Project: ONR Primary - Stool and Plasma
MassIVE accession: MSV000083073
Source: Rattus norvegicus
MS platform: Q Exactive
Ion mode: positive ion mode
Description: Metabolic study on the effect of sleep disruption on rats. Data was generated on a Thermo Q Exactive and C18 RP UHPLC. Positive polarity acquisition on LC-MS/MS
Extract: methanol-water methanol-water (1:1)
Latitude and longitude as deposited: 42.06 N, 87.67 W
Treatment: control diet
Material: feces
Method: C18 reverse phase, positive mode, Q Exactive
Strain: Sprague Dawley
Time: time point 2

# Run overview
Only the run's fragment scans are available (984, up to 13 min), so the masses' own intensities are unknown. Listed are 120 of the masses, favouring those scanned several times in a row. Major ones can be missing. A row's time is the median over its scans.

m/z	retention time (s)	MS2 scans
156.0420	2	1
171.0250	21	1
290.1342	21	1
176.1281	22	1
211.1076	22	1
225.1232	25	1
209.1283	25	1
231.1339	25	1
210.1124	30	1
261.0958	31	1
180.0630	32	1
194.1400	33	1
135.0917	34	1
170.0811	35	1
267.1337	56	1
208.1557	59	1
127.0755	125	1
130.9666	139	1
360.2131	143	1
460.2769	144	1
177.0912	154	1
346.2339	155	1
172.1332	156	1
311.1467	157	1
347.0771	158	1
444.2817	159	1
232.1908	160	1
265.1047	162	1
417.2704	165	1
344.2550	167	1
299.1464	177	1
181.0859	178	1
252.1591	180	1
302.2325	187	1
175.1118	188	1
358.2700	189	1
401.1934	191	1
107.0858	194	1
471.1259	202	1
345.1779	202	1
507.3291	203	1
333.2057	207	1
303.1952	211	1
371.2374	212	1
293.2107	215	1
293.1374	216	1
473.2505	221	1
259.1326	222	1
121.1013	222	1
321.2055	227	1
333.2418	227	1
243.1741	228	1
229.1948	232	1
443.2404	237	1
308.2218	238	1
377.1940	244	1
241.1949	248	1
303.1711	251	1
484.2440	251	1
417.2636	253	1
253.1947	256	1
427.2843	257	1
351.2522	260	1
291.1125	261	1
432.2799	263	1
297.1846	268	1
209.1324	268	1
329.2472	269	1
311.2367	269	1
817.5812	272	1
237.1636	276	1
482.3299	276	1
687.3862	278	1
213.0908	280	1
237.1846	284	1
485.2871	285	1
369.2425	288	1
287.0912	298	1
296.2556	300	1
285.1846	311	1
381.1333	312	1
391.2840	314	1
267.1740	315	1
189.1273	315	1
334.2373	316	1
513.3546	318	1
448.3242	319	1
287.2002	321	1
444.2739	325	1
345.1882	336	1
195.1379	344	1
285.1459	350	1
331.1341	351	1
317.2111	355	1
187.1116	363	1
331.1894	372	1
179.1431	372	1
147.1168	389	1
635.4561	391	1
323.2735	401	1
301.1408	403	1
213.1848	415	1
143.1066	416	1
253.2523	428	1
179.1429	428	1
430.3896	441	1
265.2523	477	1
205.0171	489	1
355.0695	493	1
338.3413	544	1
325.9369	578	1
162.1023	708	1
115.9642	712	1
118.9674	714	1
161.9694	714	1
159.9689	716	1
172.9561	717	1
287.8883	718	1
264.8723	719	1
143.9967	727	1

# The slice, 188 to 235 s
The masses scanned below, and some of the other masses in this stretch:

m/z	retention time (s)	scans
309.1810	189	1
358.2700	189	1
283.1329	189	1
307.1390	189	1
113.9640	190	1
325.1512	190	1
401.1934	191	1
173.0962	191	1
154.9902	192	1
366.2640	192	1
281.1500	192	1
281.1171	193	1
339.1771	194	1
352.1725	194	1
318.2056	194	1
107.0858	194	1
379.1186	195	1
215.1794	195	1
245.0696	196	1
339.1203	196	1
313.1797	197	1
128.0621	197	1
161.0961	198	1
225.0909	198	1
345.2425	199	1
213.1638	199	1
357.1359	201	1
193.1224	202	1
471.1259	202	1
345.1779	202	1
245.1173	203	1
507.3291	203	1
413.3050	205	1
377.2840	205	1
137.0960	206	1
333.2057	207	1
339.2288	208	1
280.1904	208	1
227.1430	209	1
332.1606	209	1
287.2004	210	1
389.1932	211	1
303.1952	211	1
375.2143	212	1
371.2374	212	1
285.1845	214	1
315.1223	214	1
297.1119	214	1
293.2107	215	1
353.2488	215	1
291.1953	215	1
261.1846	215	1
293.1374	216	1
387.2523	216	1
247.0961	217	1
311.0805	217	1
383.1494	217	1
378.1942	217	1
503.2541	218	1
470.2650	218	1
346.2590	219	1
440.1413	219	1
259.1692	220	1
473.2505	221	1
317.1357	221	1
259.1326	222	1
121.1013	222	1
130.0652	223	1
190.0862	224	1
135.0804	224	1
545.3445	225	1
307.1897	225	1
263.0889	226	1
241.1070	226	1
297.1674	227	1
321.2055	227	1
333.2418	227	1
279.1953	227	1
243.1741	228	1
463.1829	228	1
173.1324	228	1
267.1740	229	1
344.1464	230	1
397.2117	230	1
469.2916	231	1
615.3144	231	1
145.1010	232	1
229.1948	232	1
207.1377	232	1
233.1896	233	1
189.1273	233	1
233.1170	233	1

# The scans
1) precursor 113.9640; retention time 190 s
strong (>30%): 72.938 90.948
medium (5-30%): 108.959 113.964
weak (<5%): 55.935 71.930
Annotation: Probably not a sample metabolite as such: iron adduct ion, FeC2H4NO+. Confidence 0.97.

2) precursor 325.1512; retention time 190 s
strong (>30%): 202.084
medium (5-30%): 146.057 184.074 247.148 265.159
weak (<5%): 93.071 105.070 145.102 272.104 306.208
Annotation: Best ion formula, uncertain: C17H22N2NaO3+. Confidence 0.74.
Peaks:
93.071 C7H9+
105.070 C8H9+
146.057 C7H9NNaO+
202.084 C10H13NNaO2+

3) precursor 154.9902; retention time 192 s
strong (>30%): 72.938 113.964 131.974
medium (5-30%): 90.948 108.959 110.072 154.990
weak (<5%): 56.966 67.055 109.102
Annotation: Likely inorganic or metal-containing ion. Confidence 0.80.

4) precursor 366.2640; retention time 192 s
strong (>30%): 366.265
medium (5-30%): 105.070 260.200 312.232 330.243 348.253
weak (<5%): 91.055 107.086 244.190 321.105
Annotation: Likely formula C21H35NO4 ([M+H]+, ion C21H36NO4+). Confidence 0.73.
Peaks:
91.055 C7H7+
105.070 C8H9+
107.086 C8H11+
260.200 C17H26NO+
312.232 C21H30NO+ loss of 3 H2O
330.243 C21H32NO2+ loss of 2 H2O
348.253 C21H34NO3+ loss of H2O
366.265 C21H36NO4+ precursor

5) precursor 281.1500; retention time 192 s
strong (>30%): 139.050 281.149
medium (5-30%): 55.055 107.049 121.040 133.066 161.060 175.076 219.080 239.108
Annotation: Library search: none. Ranked ion formulas (unconfirmed): C14H21N2O4+, score 0.35. Small ions: 139.050 C6H7N2O2+, 107.049 C7H7O+.

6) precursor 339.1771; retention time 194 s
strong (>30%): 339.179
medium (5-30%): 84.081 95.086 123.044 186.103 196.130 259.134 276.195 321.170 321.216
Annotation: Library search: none. No confident formula. Small ions: 95.086 C7H11+, 84.081 C5H10N+. Often a marker: 84.081 (lysine or pipecolate immonium); isomers are possible.

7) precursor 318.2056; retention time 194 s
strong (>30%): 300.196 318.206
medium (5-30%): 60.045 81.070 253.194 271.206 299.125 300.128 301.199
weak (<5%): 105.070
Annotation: Best ion formula, uncertain: C19H28NO3+. This scan alone may not settle the call. Confidence 0.84.
Peaks:
60.045 C2H6NO+
81.070 C6H9+
105.070 C8H9+
300.196 C19H26NO2+ loss of H2O
318.206 C19H28NO3+ precursor

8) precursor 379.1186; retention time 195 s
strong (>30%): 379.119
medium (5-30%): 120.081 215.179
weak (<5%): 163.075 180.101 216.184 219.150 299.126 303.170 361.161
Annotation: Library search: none. No confident formula. Small ions: 120.081 C8H10N+. Often a marker: 120.081 (phenylalanine immonium); isomers are possible.

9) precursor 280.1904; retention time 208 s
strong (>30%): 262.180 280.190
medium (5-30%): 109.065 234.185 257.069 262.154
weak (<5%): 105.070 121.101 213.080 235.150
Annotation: Composition C16H26NO3+; not identified further. Confidence 0.97.
Peaks:
105.070 C8H9+
109.065 C7H9O+
121.101 C9H13+
234.185 C15H24NO+ loss of CH2O2
262.180 C16H24NO2+ loss of H2O
280.190 C16H26NO3+ precursor

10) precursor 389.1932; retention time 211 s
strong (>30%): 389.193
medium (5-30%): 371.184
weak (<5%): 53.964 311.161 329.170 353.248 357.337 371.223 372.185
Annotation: Composition C20H30NaO6+; not identified further. Confidence 0.94.
Peaks:
371.184 C20H28NaO5+ loss of H2O
389.193 C20H30NaO6+ precursor

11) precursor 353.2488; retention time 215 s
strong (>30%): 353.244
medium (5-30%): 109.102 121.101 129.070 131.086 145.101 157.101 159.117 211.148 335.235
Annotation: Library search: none. No confident formula. Small ions: 157.101 C12H13+, 145.101 C11H13+, 131.086 C10H11+, 129.070 C10H9+, 121.101 C9H13+, 109.102 C8H13+.

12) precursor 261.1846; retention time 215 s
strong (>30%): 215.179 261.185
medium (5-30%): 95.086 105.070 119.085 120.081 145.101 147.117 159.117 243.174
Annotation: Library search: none. No confident formula. Losses from the precursor: H2O to 243.174, CH2O2 to 215.179. Small ions: 159.117 C12H15+, 147.117 C11H15+, 145.101 C11H13+, 119.085 C9H11+, 105.070 C8H9+, 95.086 C7H11+.

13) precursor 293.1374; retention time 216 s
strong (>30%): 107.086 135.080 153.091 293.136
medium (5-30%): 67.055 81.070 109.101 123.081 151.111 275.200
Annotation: Likely formula C16H20O5 ([M+H]+, ion C16H21O5+). Confidence 0.71.
Peaks:
67.055 C5H7+
81.070 C6H9+
107.086 C8H11+
109.101 C8H13+
123.081 C8H11O+
135.080 C9H11O+
151.111 C10H15O+
153.091 C9H13O2+
293.136 C16H21O5+ precursor

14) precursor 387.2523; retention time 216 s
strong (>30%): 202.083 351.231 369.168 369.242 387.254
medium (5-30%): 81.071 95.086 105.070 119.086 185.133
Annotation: Composition C24H35O4+; not identified further.

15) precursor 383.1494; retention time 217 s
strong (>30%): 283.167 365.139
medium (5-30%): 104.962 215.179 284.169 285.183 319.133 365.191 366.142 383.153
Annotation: Best ion formula, uncertain: C17H28NaO6S+. Confidence 0.64.
Peaks:
104.962 H2NaO3S+
215.179 C16H23+
285.183 C17H26NaO2+ loss of H2O4S
365.139 C17H26NaO5S+ loss of H2O
383.153 C17H28NaO6S+ precursor

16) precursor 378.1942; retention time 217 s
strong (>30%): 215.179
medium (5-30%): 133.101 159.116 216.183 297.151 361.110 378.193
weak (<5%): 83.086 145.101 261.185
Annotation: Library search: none. Ranked ion formulas (unconfirmed): C17H32NO6S+, score 0.29; C20H29ClN3O2+, score 0.10. Small ions: 133.101 C10H13+.

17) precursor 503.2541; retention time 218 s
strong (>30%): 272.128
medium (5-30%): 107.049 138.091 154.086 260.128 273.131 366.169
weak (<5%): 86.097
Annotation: Best ion formula, uncertain: C30H35N2O5+. Confidence 0.64.
Peaks:
107.049 C7H7O+
138.091 C8H12NO+
154.086 C8H12NO2+
260.128 C15H18NO3+
272.128 C16H18NO3+

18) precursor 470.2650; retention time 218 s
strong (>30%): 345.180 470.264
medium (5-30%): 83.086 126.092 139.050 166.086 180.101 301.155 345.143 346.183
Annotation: Best ion formula, uncertain: C26H36N3O5+. May be an in-source fragment. Confidence 0.80.
Peaks:
83.086 C6H11+
126.092 C7H12NO+
139.050 C6H7N2O2+
166.086 C9H12NO2+
180.101 C10H14NO2+
301.155 C17H21N2O3+
345.180 C19H25N2O4+
470.264 C26H36N3O5+ precursor

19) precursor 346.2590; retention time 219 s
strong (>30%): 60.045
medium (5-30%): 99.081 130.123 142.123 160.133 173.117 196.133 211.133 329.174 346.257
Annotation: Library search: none. No confident formula. Small ions: 173.117 C9H17O3+, 160.133 C8H18NO2+, 142.123 C8H16NO+, 130.123 C7H16NO+, 99.081 C6H11O+.

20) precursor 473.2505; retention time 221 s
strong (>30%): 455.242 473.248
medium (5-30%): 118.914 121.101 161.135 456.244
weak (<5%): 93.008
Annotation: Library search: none. No confident formula. Losses from the precursor: H2O to 455.242. Small ions: 121.101 C9H13+.

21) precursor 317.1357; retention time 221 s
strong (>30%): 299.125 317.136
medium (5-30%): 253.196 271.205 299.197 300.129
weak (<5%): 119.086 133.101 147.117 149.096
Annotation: Likely formula C16H22O5 ([M+Na]+, ion C16H22NaO5+). Confidence 0.75.
Peaks:
119.086 C9H11+
147.117 C11H15+
299.125 C16H20NaO4+ loss of H2O
317.136 C16H22NaO5+ precursor

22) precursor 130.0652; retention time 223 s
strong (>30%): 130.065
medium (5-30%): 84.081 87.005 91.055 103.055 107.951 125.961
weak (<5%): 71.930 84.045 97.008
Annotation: Best ion formula, uncertain: C9H8N+.

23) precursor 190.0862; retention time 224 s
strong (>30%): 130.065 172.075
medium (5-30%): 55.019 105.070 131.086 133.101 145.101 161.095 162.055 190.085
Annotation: [M+H]+ of C11H11NO2; best candidate, uncertain: Indole-3-propionic acid, O=C(O)CCc1c[nH]c2ccccc12. Confidence 0.56.
Candidates for C11H11NO2 [M+H]+, with the chance of each:
Indole-3-propionic acid, O=C(O)CCc1c[nH]c2ccccc12, p=0.56
none of these, p=0.44
Peaks:
55.019 C3H3O+
105.070 C8H9+ loss of C3H3NO2
130.065 C9H8N+ loss of C2H4O2
131.086 C10H11+ loss of CHNO2
162.055 C9H8NO2+ loss of C2H4
172.075 C11H10NO+ loss of H2O
190.085 C11H12NO2+ precursor

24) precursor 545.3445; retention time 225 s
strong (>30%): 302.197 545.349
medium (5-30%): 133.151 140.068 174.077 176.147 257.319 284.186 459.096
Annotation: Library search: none. Ranked ion formulas (unconfirmed): C28H53N2O4S2+, score 0.10.

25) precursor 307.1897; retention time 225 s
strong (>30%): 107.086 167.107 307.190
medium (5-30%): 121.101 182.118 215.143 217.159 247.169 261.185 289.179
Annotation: Best ion formula, uncertain: C18H27O4+. Confidence 0.80.
Peaks:
107.086 C8H11+
121.101 C9H13+
167.107 C10H15O2+
215.143 C15H19O+ loss of C3H8O3
217.159 C15H21O+ loss of C3H6O3
247.169 C16H23O2+ loss of C2H4O2
261.185 C17H25O2+ loss of CH2O2
289.179 C18H25O3+ loss of H2O
307.190 C18H27O4+ precursor

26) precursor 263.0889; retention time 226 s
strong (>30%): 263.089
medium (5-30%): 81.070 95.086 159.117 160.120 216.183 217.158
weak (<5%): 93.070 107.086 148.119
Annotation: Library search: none. No confident formula. Small ions: 107.086 C8H11+, 95.086 C7H11+, 93.070 C7H9+, 81.070 C6H9+.

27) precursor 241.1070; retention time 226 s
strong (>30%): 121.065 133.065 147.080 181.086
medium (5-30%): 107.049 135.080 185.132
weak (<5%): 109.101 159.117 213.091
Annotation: Likely formula C12H16O5 ([M+H]+, ion C12H17O5+). Confidence 0.90.
Peaks:
107.049 C7H7O+
121.065 C8H9O+
133.065 C9H9O+
135.080 C9H11O+
147.080 C10H11O+ loss of C2H6O4
181.086 C10H13O3+ loss of C2H4O2

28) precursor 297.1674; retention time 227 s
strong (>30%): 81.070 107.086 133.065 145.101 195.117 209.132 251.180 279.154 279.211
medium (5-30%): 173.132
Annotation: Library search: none. No confident formula. Small ions: 173.132 C13H17+, 145.101 C11H13+, 107.086 C8H11+, 81.070 C6H9+.

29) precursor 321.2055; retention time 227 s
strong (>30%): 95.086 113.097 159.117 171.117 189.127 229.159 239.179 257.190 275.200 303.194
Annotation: Likely formula C19H28O4 ([M+H]+, ion C19H29O4+). Confidence 0.84.
Peaks:
95.086 C7H11+
113.097 C7H13O+
159.117 C12H15+
171.117 C13H15+
189.127 C13H17O+
229.159 C16H21O+ loss of C3H8O3
257.190 C18H25O+ loss of CH2O2 + H2O
275.200 C18H27O2+ loss of CH2O2

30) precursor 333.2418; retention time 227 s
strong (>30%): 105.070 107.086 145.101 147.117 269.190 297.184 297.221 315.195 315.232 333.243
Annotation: Likely formula C21H32O3 ([M+H]+, ion C21H33O3+). Confidence 0.84. Likely class: Steroids and steroid derivatives.
Peaks:
105.070 C8H9+
107.086 C8H11+
145.101 C11H13+
147.117 C11H15+
269.190 C19H25O+
297.221 C21H29O+ loss of 2 H2O
315.232 C21H31O2+ loss of H2O
333.243 C21H33O3+ precursor

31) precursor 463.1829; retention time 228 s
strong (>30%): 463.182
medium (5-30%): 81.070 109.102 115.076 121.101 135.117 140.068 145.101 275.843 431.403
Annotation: Best ion formula, uncertain: C24H28N2NaO6+. This scan alone may not settle the call. Confidence 0.59.
Peaks:
81.070 C6H9+
109.102 C8H13+
115.076 C6H11O2+
121.101 C9H13+
135.117 C10H15+
140.068 C5H11NNaO2+
145.101 C11H13+
463.182 C24H28N2NaO6+ precursor

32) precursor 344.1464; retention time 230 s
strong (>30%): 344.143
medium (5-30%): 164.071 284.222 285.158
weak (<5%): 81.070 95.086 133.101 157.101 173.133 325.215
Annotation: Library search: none. No confident formula. Small ions: 173.133 C13H17+, 133.101 C10H13+, 95.086 C7H11+, 81.070 C6H9+.

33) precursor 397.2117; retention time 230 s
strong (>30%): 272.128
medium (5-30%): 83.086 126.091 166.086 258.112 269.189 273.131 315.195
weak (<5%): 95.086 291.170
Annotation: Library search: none. No confident formula. Small ions: 126.091 C7H12NO+, 83.086 C6H11+.

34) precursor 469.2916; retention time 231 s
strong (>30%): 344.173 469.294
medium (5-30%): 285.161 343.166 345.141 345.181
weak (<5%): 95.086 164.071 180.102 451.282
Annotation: Composition C27H42NaO5+; not identified further. This ion alone may not settle the call.

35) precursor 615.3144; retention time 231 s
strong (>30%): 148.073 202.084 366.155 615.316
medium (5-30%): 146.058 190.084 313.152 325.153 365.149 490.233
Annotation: [M+Na]+ of C33H44N4O6; best candidate, uncertain: Urobilinogen, CCC1=C(C)C(Cc2[nH]c(Cc3[nH]c(CC4NC(=O)C(C)=C4CC)c(C)c3CCC(=O)O)c(CCC(=O)O)c2C)NC1=O. Confidence 0.69. Likely class: Tetrapyrroles and derivatives.
Candidates for C33H44N4O6 [M+Na]+, with the chance of each:
Urobilinogen, CCC1=C(C)C(Cc2[nH]c(Cc3[nH]c(CC4NC(=O)C(C)=C4CC)c(C)c3CCC(=O)O)c(CCC(=O)O)c2C)NC1=O, p=0.69
CCC1=C(C)C(Cc2[nH]c(Cc3[nH]c(CC4NC(=O)C(CC)=C4C)c(C)c3CCC(=O)O)c(CCC(=O)O)c2C)NC1=O, p=0.08
none of these, p=0.23
Peaks:
146.058 C7H9NNaO+
148.073 C7H11NNaO+
190.084 C9H13NNaO2+
202.084 C10H13NNaO2+
313.152 C16H22N2NaO3+
325.153 C17H22N2NaO3+
365.149 C19H22N2NaO4+
615.316 C33H44N4NaO6+ precursor

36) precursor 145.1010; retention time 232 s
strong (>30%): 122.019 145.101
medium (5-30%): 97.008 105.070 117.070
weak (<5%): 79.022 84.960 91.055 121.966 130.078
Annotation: Composition C11H13+; not identified further. Some main peaks are unassigned, so the spectrum may be mixed.

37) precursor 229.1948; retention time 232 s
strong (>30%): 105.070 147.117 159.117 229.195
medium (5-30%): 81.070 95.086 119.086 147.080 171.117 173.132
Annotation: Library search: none. No confident formula. Losses from the precursor: C4H8 to 173.132. Small ions: 171.117 C13H15+, 159.117 C12H15+, 147.117 C11H15+, 119.086 C9H11+, 105.070 C8H9+, 95.086 C7H11+, 81.070 C6H9+.

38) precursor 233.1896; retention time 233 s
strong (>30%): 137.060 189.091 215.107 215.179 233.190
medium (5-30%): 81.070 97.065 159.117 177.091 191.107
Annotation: Best ion formula, uncertain: C16H25O+.

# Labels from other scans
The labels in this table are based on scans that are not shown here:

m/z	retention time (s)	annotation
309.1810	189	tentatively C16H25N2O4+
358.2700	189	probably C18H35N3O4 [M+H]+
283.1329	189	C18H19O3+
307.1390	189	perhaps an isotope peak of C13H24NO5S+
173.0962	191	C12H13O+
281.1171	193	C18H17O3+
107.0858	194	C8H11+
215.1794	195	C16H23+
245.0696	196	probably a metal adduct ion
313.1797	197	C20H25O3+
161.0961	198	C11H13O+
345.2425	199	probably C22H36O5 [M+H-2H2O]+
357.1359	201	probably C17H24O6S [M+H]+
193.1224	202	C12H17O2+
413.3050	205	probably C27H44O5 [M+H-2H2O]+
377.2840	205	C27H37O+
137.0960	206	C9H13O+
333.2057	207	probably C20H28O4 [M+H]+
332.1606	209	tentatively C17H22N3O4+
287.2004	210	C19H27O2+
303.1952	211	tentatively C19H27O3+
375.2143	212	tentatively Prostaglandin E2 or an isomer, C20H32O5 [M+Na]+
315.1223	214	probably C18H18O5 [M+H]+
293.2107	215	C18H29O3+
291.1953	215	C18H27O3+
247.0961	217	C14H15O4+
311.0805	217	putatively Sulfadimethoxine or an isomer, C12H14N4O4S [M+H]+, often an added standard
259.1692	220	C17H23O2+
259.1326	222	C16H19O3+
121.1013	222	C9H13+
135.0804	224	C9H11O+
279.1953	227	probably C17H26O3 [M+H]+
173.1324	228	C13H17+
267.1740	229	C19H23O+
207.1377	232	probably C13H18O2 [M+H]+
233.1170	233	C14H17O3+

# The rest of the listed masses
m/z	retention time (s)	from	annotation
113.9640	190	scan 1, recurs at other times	probably an iron adduct ion (perhaps background, or a peak's tail)
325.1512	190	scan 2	tentatively C17H22N2NaO3+
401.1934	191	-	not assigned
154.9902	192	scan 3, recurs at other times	probably an inorganic or metal-containing ion (perhaps background, or a peak's tail)
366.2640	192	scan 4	probably C21H35NO4 [M+H]+
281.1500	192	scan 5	not assigned
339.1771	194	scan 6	not assigned
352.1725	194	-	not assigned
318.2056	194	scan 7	tentatively C19H28NO3+
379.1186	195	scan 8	not assigned
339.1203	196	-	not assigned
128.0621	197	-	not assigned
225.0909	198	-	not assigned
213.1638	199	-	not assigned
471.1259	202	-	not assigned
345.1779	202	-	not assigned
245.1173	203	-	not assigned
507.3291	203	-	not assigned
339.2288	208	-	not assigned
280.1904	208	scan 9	C16H26NO3+
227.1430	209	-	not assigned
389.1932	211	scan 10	C20H30NaO6+
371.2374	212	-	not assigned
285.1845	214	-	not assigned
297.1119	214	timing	probably [M+H-H2O]+ of the molecule that gives 315.1223 (C18H18O5)
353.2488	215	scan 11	not assigned
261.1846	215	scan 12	not assigned
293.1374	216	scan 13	probably C16H20O5 [M+H]+
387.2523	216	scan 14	probably C24H35O4+
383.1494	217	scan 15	tentatively C17H28NaO6S+
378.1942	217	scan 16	not assigned
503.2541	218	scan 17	tentatively C30H35N2O5+
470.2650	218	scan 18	tentatively C26H36N3O5+
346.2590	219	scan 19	not assigned
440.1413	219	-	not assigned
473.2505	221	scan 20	not assigned
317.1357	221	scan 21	probably C16H22O5 [M+Na]+
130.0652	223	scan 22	tentatively C9H8N+
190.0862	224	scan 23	tentatively Indole-3-propionic acid, C11H11NO2 [M+H]+
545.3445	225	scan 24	not assigned
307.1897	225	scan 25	tentatively C18H27O4+
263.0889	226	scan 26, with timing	probably [M+Na]+ of the molecule that gives 241.1070 (C12H16O5)
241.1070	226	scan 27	probably C12H16O5 [M+H]+
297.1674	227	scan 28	not assigned
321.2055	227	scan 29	probably C19H28O4 [M+H]+
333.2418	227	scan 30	probably C21H32O3 [M+H]+
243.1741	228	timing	probably [M+H-2H2O]+ of the molecule that gives 279.1953 (C17H26O3)
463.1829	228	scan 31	tentatively C24H28N2NaO6+
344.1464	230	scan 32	not assigned
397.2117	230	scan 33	not assigned
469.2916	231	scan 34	probably C27H42NaO5+
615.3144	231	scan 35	tentatively Urobilinogen, C33H44N4O6 [M+Na]+
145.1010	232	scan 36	probably C11H13+ (the spectrum may be mixed)
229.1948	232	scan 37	not assigned
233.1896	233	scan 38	tentatively C16H25O+
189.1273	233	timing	probably [M+H-H2O]+ of the molecule that gives 207.1377 (C13H18O2)

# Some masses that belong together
- At 214 s, 2 masses probably come from one molecule, C18H18O5: 315.1223 [M+H]+ and 297.1119 [M+H-H2O]+.
- At 226 s, 2 masses probably come from one molecule, C12H16O5: 241.1070 [M+H]+ and 263.0889 [M+Na]+.
- At 227 s, 2 masses probably come from one molecule, C17H26O3: 279.1953 [M+H]+ and 243.1741 [M+H-2H2O]+.
- At 232 s, 2 masses probably come from one molecule, C13H18O2: 207.1377 [M+H]+ and 189.1273 [M+H-H2O]+.